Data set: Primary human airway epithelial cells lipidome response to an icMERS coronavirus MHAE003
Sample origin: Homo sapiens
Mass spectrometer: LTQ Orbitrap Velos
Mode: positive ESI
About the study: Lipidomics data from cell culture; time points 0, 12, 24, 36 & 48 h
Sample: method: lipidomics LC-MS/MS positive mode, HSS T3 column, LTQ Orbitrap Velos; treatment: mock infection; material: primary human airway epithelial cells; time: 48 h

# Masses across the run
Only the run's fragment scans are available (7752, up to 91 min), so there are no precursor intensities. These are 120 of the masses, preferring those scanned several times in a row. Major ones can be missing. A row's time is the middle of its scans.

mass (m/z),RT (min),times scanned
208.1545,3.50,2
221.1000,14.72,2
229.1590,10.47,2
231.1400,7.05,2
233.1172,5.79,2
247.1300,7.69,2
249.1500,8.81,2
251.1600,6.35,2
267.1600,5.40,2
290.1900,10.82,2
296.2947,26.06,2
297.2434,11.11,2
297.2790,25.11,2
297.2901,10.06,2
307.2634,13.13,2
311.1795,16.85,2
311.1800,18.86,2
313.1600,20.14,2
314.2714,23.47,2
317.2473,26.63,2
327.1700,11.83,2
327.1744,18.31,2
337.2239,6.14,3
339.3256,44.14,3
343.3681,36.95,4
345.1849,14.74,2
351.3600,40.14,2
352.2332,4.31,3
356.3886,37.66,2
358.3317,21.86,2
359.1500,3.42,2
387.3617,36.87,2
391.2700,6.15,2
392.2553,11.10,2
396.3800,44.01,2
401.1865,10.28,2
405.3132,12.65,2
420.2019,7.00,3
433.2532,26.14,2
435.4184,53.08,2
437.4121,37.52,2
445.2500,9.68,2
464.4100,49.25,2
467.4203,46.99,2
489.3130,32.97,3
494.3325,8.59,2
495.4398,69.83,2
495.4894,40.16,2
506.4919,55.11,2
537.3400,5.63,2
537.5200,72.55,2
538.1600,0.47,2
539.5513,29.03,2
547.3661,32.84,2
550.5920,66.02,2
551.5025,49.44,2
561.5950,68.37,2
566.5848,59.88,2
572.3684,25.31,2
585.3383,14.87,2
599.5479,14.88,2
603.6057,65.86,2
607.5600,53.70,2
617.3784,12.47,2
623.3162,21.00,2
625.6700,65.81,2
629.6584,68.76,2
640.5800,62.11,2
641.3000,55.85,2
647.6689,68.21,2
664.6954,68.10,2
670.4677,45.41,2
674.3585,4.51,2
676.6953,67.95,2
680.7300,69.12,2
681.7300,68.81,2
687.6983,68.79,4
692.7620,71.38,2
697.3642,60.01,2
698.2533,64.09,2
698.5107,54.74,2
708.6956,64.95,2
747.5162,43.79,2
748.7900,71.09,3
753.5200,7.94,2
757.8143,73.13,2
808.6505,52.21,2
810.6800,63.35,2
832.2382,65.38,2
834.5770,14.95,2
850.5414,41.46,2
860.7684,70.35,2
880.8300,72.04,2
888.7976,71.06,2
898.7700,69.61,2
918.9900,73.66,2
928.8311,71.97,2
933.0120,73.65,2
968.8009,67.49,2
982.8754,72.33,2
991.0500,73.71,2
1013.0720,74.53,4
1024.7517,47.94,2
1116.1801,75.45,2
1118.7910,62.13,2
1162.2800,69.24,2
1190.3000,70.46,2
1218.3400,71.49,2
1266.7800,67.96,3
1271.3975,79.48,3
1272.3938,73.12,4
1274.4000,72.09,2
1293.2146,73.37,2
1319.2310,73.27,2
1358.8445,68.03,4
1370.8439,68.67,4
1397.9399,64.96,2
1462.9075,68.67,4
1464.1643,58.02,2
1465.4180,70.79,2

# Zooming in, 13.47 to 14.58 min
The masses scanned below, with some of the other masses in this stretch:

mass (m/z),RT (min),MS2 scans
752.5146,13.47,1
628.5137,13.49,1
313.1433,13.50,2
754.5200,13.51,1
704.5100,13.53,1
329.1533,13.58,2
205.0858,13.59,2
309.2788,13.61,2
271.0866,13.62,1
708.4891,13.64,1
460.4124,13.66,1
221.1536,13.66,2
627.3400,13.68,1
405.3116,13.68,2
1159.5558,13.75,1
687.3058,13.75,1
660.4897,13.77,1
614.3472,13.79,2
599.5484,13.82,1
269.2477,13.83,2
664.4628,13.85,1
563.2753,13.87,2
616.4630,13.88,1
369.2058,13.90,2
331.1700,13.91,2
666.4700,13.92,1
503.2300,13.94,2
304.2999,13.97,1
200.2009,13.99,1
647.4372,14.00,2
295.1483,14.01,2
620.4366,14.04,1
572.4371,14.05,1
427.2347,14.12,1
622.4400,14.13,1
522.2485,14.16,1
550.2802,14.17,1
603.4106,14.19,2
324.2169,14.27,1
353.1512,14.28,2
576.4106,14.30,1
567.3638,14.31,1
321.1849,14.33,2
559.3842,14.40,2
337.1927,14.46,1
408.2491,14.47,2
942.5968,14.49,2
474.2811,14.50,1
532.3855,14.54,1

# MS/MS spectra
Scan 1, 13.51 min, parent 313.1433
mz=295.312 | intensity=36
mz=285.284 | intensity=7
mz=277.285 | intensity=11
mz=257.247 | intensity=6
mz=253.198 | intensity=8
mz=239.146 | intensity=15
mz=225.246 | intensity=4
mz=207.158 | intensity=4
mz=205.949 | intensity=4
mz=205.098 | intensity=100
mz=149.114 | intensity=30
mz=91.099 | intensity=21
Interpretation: Tentative composition C19H21O4+. This scan alone may not settle the call. Much of the strong signal is not assigned to this ion.

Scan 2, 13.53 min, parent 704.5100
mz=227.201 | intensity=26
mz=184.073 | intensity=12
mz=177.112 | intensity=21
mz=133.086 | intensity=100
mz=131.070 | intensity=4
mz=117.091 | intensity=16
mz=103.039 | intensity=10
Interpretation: Tentatively CCCCCCCCCCOCCOCCOCCOCCOCCOCCOCCOCCOCCOCCOCCOCCO or a related isomer (C34H70O13, [M+NH4]+). Class: Organooxygen compounds.
Annotated peaks:
- 103.039: C4H7O3+
- 117.091: C6H13O2+
- 131.070: C6H11O3+
- 133.086: C6H13O3+
- 177.112: C8H17O4+
- 227.201: C14H27O2+

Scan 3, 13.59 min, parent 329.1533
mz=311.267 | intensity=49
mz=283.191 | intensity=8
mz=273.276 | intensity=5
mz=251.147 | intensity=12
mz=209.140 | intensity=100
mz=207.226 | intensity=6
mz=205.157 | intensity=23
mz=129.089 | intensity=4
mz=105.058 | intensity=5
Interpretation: Tentatively tiapride, CCN(CC)CCNC(=O)c1cc(S(C)(=O)=O)ccc1OC or a related isomer (C15H24N2O4S, [M+H]+).
Chance of each structure for C15H24N2O4S [M+H]+:
- 39% tiapride, CCN(CC)CCNC(=O)c1cc(S(C)(=O)=O)ccc1OC
- 61% none of these
Annotated peaks:
- 205.157: C14H21O+
- 209.140: C12H19NO2+•

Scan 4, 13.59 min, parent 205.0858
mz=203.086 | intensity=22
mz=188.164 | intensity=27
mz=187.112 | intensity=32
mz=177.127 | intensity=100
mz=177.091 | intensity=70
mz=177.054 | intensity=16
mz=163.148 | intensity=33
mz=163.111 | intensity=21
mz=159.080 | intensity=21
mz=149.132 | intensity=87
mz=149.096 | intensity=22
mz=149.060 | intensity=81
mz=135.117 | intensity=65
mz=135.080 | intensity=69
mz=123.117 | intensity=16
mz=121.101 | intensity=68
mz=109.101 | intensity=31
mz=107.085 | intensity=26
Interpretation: Tentative composition C12H13O3+.

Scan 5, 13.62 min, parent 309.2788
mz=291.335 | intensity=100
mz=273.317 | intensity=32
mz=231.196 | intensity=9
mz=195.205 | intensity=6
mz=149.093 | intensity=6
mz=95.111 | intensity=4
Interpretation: Ion formula C20H37O2+; adduct and structure open. This scan alone may not settle the call. Much of the strong signal is not assigned to this ion.

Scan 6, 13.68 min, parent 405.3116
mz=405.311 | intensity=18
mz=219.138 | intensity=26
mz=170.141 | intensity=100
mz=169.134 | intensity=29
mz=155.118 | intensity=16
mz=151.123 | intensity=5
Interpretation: Tentative composition C24H41N2O3+. This scan alone may not settle the call.
Annotated peaks:
- 151.123: C9H15N2+
- 155.118: C8H15N2O+
- 169.134: C9H17N2O+
- 219.138: C14H19O2+
- 405.311: precursor

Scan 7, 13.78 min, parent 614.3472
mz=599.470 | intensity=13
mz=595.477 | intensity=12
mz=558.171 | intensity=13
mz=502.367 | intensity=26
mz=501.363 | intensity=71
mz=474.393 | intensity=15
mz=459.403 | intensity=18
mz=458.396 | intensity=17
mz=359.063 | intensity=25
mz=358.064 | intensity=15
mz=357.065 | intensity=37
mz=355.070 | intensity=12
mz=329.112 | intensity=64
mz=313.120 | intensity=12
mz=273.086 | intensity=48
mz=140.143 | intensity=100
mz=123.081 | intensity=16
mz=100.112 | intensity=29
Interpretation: Small ions: 140.143 C9H18N+, 123.081 C8H11O+, 100.112 C6H14N+.

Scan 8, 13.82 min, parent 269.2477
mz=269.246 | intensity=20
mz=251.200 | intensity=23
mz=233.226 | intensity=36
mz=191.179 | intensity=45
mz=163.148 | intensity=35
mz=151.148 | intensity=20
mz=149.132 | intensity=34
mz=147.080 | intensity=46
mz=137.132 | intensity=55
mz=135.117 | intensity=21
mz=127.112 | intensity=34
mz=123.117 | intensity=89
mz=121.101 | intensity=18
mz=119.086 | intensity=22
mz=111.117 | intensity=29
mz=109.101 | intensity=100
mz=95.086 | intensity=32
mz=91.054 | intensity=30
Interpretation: Ion C17H33O2+, likely [M+H]+ of C17H32O2; structure open.
Annotated peaks:
- 91.054: C7H7+
- 95.086: C7H11+
- 109.101: C8H13+
- 111.117: C8H15+
- 119.086: C9H11+
- 121.101: C9H13+
- 123.117: C9H15+
- 127.112: C8H15O+
- 135.117: C10H15+
- 137.132: C10H17+
- 151.148: C11H19+
- 191.179: C14H23+
- 233.226: C17H29+
- 269.246: precursor

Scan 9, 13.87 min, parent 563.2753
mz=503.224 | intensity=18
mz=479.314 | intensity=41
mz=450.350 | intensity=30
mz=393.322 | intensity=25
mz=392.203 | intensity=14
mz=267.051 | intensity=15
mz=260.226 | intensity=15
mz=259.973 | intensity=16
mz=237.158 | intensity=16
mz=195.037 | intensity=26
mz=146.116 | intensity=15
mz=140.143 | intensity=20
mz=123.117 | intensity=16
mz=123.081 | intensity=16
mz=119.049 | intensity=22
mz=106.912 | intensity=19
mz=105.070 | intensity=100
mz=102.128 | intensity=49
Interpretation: Small ions: 140.143 C9H18N+, 123.117 C9H15+, 123.081 C8H11O+, 105.070 C8H9+, 102.128 C6H16N+.

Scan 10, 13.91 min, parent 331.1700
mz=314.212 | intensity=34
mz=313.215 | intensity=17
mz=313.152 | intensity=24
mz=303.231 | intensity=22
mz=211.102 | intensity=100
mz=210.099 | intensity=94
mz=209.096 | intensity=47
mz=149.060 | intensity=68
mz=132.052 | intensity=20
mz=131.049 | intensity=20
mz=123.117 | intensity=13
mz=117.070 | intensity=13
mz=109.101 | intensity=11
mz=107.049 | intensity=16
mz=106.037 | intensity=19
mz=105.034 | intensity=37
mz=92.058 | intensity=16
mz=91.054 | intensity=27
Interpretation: Small ions: 123.117 C9H15+, 117.070 C9H9+, 109.101 C8H13+, 91.054 C7H7+. Often a marker: 91.054 (benzyl or tropylium); isomers are possible.

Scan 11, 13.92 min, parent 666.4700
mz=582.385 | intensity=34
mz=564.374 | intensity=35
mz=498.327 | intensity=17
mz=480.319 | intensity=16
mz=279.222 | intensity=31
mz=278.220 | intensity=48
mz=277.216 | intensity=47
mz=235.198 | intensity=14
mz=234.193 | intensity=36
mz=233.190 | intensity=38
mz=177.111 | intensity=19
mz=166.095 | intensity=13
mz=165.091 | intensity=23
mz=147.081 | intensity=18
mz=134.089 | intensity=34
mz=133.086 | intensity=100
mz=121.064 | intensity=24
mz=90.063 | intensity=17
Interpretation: Tentative composition C34H66NO11+. The selected precursor is its M+2 isotope peak.

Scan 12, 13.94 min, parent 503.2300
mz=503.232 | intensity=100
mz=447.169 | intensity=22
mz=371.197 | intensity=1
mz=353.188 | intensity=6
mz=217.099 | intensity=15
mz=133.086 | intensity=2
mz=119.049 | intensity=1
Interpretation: Neutral losses: C4H8 to 447.169. Tentative formulas, best first: C24H41O7P2+, score 0.16.

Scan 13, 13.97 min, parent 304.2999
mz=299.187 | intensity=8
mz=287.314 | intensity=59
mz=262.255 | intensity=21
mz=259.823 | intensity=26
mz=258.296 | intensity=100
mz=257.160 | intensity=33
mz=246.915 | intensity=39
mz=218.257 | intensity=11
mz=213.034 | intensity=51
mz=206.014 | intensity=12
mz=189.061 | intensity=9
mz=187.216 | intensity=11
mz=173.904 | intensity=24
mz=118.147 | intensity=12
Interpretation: Tentative composition C21H38N+. Much of the strong signal is not assigned to this ion.

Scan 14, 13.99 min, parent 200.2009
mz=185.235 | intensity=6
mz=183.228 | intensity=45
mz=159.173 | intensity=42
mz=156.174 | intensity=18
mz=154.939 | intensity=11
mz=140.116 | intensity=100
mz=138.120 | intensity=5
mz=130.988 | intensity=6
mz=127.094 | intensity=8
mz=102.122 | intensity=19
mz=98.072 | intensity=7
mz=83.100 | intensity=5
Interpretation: Tentative composition C12H26NO+. Much of the strong signal is not assigned to this ion.

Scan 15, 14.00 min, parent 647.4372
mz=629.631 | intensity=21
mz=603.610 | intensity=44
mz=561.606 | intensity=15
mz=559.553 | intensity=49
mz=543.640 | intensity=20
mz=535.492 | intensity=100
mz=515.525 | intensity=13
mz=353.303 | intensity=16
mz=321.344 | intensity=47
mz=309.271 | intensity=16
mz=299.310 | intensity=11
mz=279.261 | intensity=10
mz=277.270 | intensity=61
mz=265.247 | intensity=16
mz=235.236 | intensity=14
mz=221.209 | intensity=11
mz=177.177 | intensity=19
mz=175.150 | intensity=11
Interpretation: Ion formula C34H63O11+; adduct and structure open. This scan alone may not settle the call. Much of the strong signal is not assigned to this ion.

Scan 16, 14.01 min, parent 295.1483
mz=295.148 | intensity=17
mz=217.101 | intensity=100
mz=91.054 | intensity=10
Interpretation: Tentative composition C23H19+.
Annotated peaks:
- 91.054: C7H7+
- 217.101: C17H13+
- 295.148: precursor

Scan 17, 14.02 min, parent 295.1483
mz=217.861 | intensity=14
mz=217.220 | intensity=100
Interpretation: Tentative composition C23H19+. This scan alone may not settle the call. Much of the strong signal is not assigned to this ion.

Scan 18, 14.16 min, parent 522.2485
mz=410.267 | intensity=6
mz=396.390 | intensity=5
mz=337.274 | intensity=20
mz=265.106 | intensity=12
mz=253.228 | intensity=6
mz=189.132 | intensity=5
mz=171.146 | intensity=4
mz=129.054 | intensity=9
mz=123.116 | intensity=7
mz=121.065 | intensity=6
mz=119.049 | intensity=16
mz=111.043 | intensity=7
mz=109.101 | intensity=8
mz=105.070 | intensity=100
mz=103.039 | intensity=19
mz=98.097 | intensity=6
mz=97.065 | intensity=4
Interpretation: Small ions: 123.116 C9H15+, 109.101 C8H13+, 105.070 C8H9+, 103.039 C4H7O3+, 98.097 C6H12N+.

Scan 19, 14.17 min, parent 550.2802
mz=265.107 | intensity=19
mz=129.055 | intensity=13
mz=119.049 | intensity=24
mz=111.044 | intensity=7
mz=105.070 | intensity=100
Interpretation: Small ions: 105.070 C8H9+. Tentative formulas, best first: C32H40NO7+, score 0.23.

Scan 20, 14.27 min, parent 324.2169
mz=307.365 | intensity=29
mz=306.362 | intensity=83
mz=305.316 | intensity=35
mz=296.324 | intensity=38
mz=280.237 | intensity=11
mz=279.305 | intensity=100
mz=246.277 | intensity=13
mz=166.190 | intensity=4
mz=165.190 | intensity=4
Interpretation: Tentative composition C18H30NO4+. This scan alone may not settle the call. Much of the strong signal is not assigned to this ion.

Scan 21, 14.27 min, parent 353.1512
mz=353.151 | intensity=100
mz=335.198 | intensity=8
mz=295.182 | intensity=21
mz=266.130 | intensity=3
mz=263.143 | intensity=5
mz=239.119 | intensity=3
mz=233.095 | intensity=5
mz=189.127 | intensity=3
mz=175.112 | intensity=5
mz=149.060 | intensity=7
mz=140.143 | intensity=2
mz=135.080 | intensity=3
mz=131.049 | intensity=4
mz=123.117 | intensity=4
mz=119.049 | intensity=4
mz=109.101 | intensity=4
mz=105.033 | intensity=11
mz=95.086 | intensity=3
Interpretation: Small ions: 140.143 C9H18N+, 123.117 C9H15+, 109.101 C8H13+, 95.086 C7H11+.

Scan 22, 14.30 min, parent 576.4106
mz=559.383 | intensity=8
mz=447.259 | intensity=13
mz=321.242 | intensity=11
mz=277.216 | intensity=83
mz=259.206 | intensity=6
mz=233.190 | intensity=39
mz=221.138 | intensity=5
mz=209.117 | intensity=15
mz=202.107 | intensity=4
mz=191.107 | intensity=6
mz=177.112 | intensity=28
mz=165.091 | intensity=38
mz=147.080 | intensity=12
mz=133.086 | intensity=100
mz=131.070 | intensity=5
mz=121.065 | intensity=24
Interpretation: Tentatively Anapoe-X-114, CC(C)(C)CC(C)(C)c1ccc(OCCOCCOCCOCCOCCOCCOCCOCCO)cc1 (C30H54O9, [M+NH4]+). Class: Benzene and substituted derivatives.
Chance of each structure for C30H54O9 [M+NH4]+:
- 61% Anapoe-X-114, CC(C)(C)CC(C)(C)c1ccc(OCCOCCOCCOCCOCCOCCOCCOCCO)cc1
- 39% none of these
Annotated peaks:
- 121.065: C8H9O+
- 131.070: C6H11O3+
- 133.086: C6H13O3+
- 147.080: C10H11O+
- 165.091: C10H13O2+
- 177.112: C8H17O4+
- 191.107: C12H15O2+
- 202.107: C9H16NO4+
- 209.117: C12H17O3+
- 221.138: C10H21O5+
- 233.190: C16H25O+
- 259.206: C18H27O+
- 277.216: C18H29O2+
- 447.259: C22H39O9+
- 559.383: C30H55O9+

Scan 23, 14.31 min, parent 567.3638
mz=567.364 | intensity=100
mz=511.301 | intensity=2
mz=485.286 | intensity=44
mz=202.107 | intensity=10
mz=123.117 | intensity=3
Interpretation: Ion C30H51N2O8+, likely [M+H]+ of C30H50N2O8; structure open.
Annotated peaks:
- 123.117: C9H15+
- 202.107: C9H16NO4+
- 485.286: C24H41N2O8+
- 511.301: C26H43N2O8+
- 567.364: precursor

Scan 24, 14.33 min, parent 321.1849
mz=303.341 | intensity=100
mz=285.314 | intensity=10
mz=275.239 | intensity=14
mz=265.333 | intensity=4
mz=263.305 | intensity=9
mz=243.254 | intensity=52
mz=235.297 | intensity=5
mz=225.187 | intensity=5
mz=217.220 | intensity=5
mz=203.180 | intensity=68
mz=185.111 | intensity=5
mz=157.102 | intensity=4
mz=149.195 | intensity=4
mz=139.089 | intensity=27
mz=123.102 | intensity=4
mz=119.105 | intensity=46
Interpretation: Ion formula C22H25O2+; adduct and structure open. This scan alone may not settle the call. Much of the strong signal is not assigned to this ion.

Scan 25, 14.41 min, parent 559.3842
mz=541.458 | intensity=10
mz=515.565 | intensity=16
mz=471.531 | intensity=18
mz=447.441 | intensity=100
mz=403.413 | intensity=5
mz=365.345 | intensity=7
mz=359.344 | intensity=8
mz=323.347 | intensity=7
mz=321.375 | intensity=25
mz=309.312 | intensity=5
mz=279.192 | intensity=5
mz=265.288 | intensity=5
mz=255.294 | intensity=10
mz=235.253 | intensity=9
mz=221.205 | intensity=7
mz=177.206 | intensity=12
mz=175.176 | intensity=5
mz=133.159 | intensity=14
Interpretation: Ion formula C30H55O9+; adduct and structure open. This scan alone may not settle the call. Much of the strong signal is not assigned to this ion.

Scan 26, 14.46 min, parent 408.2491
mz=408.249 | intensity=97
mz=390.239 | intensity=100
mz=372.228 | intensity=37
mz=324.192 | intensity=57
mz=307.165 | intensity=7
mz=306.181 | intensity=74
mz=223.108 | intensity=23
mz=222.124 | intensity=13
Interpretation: Tentative composition C21H34N3O5+.
Annotated peaks:
- 222.124: C11H16N3O2+
- 223.108: C11H15N2O3+
- 306.181: C16H24N3O3+
- 307.165: C16H23N2O4+
- 324.192: C16H26N3O4+
- 372.228: C21H30N3O3+
- 390.239: C21H32N3O4+
- 408.249: precursor

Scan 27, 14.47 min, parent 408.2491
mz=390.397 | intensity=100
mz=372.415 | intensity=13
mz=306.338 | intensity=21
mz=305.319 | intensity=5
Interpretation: Tentative composition C21H34N3O5+. This scan alone may not settle the call. Much of the strong signal is not assigned to this ion.

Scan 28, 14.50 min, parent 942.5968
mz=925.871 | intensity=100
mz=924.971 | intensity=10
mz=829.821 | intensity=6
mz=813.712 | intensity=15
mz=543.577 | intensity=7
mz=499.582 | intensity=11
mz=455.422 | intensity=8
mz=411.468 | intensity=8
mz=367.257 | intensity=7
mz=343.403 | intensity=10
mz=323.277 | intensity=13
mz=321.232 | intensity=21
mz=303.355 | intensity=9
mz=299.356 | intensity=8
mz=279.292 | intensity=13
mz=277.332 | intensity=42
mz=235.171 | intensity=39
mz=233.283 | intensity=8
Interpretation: Ion formula C46H88NO18+; adduct and structure open. This scan alone may not settle the call. Much of the strong signal is not assigned to this ion.

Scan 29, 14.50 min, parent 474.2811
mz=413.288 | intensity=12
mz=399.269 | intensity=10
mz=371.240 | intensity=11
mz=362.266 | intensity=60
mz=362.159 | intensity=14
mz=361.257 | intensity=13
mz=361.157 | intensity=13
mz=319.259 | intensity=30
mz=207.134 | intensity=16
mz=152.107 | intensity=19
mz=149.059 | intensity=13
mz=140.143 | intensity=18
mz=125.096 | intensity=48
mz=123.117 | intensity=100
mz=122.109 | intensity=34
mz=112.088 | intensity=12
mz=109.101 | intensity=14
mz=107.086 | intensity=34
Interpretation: Small ions: 140.143 C9H18N+, 123.117 C9H15+, 109.101 C8H13+, 107.086 C8H11+. Tentative formulas, best first: C25H41NNaO6+, score 0.09.

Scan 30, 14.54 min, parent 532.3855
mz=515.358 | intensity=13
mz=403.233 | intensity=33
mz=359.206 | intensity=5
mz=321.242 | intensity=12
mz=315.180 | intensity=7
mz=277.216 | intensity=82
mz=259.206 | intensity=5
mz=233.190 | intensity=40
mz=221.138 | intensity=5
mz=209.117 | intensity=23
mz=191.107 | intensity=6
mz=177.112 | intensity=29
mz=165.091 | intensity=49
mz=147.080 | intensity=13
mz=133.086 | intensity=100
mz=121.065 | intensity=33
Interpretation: Likely CC(C)(C)CC(C)(C)c1ccc(OCCOCCOCCOCCOCCOCCOCCO)cc1 (C28H50O8, [M+NH4]+).
Chance of each structure for C28H50O8 [M+NH4]+:
- 74% CC(C)(C)CC(C)(C)c1ccc(OCCOCCOCCOCCOCCOCCOCCO)cc1
- 26% none of these
Annotated peaks:
- 121.065: C8H9O+
- 147.080: C10H11O+
- 165.091: C10H13O2+
- 191.107: C12H15O2+
- 209.117: C12H17O3+
- 233.190: C16H25O+ from *CCOc1ccc(C(C)(C)CC(C)(C)C)cc1
- 259.206: C18H27O+
- 277.216: C18H29O2+ from *CCOCCOc1ccc(C(C)(C)CC(C)(C)C)cc1
- 315.180: C16H27O6+
- 359.206: C18H31O7+
- 403.233: C20H35O8+ from *c1ccc(OCCOCCOCCOCCOCCOCCOCCO)cc1
- 515.358: C28H51O8+

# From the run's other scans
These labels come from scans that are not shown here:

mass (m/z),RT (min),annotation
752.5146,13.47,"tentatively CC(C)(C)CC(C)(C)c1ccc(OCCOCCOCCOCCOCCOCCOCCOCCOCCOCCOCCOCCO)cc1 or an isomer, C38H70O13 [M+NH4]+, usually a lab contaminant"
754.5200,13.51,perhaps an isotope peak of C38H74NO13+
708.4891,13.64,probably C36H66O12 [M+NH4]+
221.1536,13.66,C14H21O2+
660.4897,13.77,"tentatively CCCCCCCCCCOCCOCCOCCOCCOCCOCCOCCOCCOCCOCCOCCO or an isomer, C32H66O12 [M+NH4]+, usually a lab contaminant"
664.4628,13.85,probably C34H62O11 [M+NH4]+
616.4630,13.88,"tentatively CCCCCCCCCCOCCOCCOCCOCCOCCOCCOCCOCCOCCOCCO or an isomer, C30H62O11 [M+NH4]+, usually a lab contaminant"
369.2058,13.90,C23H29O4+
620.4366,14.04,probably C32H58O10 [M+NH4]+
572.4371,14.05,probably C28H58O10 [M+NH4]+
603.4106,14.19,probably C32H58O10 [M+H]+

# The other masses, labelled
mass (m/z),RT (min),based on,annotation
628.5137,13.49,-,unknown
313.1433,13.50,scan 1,tentatively C19H21O4+ (the spectrum may be mixed)
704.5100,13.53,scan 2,"tentatively CCCCCCCCCCOCCOCCOCCOCCOCCOCCOCCOCCOCCOCCOCCOCCO or an isomer, C34H70O13 [M+NH4]+, usually a lab contaminant"
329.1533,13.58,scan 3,"tentatively tiapride or an isomer, C15H24N2O4S [M+H]+"
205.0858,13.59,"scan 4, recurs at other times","tentatively C12H13O3+ (perhaps background, or a peak's tail)"
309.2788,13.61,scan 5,probably C20H37O2+ (the spectrum may be mixed)
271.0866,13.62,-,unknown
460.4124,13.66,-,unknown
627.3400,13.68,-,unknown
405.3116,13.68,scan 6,tentatively C24H41N2O3+
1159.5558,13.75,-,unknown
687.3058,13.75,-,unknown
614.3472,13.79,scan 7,unknown
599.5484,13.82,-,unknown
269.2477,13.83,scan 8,probably C17H32O2 [M+H]+
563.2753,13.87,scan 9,unknown
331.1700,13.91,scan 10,unknown
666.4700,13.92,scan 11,perhaps an isotope peak of C34H66NO11+
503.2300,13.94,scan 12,unknown
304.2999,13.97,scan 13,tentatively C21H38N+ (the spectrum may be mixed)
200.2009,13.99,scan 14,tentatively C12H26NO+ (the spectrum may be mixed)
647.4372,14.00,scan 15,probably C34H63O11+ (the spectrum may be mixed)
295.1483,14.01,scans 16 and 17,tentatively C23H19+
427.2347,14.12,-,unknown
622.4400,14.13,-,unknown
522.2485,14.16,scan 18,unknown
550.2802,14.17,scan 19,unknown
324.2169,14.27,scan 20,tentatively C18H30NO4+ (the spectrum may be mixed)
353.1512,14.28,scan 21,unknown
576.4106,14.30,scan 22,"tentatively Anapoe-X-114, C30H54O9 [M+NH4]+, usually a lab contaminant"
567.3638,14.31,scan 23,probably C30H50N2O8 [M+H]+
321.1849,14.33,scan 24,probably C22H25O2+ (the spectrum may be mixed)
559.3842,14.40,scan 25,probably C30H55O9+ (the spectrum may be mixed)
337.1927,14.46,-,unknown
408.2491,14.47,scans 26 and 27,tentatively C21H34N3O5+
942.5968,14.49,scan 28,probably C46H88NO18+ (the spectrum may be mixed)
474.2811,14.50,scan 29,unknown
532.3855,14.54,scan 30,"likely CC(C)(C)CC(C)(C)c1ccc(OCCOCCOCCOCCOCCOCCOCCO)cc1, C28H50O8 [M+NH4]+, usually a lab contaminant"